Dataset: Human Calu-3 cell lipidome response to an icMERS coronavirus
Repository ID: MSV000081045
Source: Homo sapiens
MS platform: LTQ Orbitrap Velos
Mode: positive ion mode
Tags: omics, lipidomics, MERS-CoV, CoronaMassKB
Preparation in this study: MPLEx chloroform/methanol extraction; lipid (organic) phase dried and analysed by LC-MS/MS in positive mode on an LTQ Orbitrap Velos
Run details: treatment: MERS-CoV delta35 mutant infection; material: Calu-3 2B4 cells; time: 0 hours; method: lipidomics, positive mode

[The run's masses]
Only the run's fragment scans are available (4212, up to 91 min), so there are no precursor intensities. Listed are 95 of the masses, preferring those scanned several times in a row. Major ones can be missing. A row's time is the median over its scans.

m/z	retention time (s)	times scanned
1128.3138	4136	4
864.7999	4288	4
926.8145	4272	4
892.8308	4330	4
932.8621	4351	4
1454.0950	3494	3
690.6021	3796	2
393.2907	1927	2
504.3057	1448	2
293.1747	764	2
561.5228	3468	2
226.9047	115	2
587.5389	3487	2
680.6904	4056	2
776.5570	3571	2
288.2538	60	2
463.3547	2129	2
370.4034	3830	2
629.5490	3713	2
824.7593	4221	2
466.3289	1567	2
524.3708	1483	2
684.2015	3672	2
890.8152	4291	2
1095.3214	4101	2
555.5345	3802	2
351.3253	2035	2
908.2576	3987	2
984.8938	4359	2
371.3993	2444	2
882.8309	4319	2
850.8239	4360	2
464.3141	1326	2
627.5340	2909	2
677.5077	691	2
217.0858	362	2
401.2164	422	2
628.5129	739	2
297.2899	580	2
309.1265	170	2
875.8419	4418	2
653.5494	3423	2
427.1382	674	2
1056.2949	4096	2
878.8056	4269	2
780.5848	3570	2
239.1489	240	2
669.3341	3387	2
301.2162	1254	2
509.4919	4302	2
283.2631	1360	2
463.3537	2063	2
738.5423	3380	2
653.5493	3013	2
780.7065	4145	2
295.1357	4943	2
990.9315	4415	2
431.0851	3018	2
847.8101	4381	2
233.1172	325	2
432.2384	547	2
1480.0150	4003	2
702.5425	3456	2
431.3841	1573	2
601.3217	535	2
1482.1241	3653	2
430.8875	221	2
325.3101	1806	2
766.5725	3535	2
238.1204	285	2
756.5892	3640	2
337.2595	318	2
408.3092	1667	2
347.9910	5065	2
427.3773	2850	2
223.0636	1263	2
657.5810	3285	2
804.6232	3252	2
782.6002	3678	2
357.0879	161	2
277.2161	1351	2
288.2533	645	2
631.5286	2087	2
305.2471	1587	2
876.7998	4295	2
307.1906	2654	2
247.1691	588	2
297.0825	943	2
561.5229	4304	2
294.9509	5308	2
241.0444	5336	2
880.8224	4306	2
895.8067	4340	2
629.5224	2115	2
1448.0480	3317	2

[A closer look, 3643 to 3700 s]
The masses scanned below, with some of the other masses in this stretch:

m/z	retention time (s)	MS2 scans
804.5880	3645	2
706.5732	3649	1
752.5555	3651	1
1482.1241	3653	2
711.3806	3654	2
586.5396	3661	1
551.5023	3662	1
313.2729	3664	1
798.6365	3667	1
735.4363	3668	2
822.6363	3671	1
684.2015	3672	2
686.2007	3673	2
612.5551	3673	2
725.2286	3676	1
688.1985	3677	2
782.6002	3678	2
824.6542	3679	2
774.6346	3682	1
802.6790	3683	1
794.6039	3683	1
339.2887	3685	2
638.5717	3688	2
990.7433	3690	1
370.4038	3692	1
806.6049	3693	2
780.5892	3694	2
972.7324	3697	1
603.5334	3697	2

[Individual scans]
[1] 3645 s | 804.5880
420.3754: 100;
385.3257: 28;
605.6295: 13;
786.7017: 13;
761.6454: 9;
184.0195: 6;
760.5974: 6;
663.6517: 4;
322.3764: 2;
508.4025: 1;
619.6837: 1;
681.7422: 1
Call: Composition C47H83NO7P+; not identified further. Confidence 0.98. Likely class: Glycerophospholipids. A better scan would help confirm this.

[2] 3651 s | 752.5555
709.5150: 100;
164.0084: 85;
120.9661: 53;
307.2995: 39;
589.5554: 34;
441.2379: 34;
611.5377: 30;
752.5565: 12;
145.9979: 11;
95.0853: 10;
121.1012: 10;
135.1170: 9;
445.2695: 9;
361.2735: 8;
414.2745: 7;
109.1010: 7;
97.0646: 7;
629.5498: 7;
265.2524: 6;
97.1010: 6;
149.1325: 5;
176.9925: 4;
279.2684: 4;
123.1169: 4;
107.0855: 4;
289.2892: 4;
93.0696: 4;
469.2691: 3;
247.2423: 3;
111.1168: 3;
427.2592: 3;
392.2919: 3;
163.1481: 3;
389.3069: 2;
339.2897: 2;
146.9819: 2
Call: A weak lead: PE O-36:2, C41H80NO7P, [M+Na]+. Another ion of the same compound would help confirm this. Confidence 0.68.

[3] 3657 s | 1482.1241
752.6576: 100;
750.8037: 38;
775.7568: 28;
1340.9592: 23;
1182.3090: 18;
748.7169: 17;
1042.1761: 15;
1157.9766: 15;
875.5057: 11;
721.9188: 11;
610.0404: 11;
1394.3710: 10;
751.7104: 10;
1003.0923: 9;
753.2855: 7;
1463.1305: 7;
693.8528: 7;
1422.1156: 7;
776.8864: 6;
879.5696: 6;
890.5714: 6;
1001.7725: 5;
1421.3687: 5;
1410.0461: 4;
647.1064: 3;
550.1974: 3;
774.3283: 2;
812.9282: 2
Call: Tentative composition C82H160N2NaO14P2+. Another ion of the same compound would help confirm this. Some main peaks are unassigned, so the spectrum may be mixed.

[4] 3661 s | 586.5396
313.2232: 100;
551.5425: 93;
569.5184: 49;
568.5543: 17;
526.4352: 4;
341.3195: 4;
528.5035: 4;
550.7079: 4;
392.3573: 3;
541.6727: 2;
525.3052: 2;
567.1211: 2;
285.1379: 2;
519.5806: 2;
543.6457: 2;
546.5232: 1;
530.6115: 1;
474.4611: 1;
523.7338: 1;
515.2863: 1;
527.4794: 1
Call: Composition C35H72NO5+; not identified further. A better scan would help confirm this.

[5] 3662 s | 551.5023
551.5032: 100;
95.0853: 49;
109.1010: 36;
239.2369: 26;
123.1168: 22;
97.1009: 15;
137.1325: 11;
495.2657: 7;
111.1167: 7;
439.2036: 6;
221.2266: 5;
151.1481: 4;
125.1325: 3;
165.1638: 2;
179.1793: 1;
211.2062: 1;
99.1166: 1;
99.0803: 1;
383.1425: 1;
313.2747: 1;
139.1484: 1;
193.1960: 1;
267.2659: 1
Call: Composition C35H67O4+; not identified further. Confidence 1.00. Likely class: Glycerolipids.

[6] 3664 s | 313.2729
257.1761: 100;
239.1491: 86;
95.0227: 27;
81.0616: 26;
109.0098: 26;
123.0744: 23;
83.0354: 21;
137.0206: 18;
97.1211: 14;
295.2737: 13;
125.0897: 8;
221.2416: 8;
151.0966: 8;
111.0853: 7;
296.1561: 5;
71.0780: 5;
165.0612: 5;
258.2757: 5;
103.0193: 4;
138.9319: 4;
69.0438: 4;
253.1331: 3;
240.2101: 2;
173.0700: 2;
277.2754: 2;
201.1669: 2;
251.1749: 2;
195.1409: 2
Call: Tentative composition C19H37O3+. A better scan would help confirm this.

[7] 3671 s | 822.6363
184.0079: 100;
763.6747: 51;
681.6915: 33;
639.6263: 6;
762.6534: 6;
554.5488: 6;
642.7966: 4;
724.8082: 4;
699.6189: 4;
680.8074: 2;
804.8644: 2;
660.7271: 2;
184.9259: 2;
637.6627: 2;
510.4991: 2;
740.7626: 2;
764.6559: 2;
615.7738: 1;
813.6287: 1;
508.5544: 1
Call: Tentative composition C48H89NO7P+. A better scan would help confirm this. Confidence 0.80.

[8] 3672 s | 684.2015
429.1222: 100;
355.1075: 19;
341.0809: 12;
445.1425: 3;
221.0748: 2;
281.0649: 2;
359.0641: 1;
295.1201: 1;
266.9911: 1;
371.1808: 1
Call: Reads as siloxane background ion. A better scan would help confirm this. Confidence 0.93.

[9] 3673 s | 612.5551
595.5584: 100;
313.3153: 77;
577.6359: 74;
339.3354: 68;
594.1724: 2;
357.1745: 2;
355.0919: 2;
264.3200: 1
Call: Composition C37H74NO5+; not identified further. A better scan would help confirm this.

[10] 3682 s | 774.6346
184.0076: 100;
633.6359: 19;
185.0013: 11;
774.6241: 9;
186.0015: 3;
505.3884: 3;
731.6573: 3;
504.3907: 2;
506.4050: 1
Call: Tentative composition C44H89NO7P+. A better scan would help confirm this.

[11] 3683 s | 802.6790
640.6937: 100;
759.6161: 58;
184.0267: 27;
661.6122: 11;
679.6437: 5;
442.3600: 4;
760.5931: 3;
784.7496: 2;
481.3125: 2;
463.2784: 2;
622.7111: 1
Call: Tentative composition C46H92NO9+. A better scan would help confirm this.

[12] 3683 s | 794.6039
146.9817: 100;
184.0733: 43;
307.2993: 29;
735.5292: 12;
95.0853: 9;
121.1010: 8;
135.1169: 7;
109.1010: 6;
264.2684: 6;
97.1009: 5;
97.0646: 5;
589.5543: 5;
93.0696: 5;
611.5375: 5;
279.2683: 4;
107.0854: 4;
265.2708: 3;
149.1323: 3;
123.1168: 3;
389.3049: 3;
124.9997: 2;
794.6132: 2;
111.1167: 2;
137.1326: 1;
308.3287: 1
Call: A weak lead: PC O-36:2, C44H86NO7P, [M+Na]+. Confidence 0.65.

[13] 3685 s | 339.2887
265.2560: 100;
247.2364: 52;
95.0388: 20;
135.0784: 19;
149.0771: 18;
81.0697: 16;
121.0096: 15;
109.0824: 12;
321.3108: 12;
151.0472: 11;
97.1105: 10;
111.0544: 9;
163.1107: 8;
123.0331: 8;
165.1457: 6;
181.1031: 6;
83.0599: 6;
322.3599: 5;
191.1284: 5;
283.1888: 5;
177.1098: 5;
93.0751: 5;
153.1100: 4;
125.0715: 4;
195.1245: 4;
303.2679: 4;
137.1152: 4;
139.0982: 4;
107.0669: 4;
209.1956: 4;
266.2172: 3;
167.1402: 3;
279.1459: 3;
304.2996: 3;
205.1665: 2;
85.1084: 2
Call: Tentative composition C21H39O3+.

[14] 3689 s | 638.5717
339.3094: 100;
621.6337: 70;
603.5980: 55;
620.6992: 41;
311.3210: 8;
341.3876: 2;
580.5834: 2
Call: Reads as inorganic or metal-containing ion. A better scan would help confirm this. Confidence 0.78.

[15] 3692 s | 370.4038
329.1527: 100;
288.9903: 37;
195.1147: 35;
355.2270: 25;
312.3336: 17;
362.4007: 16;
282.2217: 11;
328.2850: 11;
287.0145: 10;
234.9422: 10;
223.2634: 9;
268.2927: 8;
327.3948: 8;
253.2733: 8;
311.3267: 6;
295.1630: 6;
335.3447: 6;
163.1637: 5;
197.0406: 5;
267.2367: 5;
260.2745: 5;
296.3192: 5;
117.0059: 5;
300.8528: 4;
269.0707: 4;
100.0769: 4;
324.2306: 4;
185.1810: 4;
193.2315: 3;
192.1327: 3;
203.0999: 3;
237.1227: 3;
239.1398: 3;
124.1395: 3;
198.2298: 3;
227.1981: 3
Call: Composition C24H52NO+; not identified further. A better scan would help confirm this. Some main peaks are unassigned, so the spectrum may be mixed.

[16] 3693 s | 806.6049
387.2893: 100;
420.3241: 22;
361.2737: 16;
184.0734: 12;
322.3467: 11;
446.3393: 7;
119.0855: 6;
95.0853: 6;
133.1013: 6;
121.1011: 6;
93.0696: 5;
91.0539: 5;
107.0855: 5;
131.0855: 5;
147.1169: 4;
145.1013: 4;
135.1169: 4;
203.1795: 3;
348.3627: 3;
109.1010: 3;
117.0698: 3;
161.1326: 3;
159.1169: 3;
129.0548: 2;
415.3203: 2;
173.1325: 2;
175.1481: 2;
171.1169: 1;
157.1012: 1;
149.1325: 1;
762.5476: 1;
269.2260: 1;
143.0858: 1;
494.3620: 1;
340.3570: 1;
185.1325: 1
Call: Composition C47H85NO7P+; not identified further. Confidence 0.99. Likely class: Glycerophospholipids.

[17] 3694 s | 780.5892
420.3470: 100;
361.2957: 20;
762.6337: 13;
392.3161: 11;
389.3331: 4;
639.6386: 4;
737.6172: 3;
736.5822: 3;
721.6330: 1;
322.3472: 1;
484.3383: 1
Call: Composition C45H83NO7P+; not identified further. Confidence 0.94. Likely class: Glycerophospholipids. A better scan would help confirm this.

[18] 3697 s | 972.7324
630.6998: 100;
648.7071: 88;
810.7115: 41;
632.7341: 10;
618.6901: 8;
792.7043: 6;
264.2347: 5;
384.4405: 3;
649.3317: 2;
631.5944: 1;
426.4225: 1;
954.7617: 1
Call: Composition C54H102NO13+; not identified further. A better scan would help confirm this.

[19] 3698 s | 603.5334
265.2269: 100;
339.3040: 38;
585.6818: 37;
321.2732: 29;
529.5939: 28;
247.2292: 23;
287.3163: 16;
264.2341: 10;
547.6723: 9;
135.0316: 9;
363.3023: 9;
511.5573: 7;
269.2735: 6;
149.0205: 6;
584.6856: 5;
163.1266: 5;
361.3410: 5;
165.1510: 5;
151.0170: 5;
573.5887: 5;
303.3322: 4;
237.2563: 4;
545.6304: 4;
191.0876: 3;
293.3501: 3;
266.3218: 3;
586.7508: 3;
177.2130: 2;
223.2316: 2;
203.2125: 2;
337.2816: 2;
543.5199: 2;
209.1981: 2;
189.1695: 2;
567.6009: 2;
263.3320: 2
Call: Composition C39H71O4+; not identified further. A better scan would help confirm this.

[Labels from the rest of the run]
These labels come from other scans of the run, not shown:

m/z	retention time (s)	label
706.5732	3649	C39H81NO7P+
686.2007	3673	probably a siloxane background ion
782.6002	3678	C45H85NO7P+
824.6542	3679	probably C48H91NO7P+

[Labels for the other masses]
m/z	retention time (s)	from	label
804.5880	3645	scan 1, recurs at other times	probably C47H83NO7P+ (perhaps background, or a peak's tail)
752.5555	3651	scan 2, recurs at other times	tentatively PE O-36:2, C41H80NO7P [M+Na]+ (perhaps background, or a peak's tail)
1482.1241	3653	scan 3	tentatively C82H160N2NaO14P2+ (the spectrum may be mixed)
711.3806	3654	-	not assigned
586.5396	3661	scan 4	probably C35H72NO5+
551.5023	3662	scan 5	C35H67O4+
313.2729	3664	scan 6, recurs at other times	tentatively C19H37O3+ (perhaps background, or a peak's tail)
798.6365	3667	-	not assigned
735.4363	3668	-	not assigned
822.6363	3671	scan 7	tentatively C48H89NO7P+
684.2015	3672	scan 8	probably a siloxane background ion
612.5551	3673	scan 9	probably C37H74NO5+
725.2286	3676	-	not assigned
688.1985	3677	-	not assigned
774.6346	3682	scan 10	tentatively C44H89NO7P+
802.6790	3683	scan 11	tentatively C46H92NO9+
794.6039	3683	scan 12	tentatively PC O-36:2, C44H86NO7P [M+Na]+
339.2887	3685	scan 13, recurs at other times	tentatively C21H39O3+ (perhaps background, or a peak's tail)
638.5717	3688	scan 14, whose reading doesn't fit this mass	not assigned
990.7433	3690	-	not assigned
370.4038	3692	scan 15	probably C24H52NO+ (the spectrum may be mixed)
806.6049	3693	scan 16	C47H85NO7P+
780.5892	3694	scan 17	probably C45H83NO7P+
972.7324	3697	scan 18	probably C54H102NO13+
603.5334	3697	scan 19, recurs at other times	probably C39H71O4+ (perhaps background, or a peak's tail)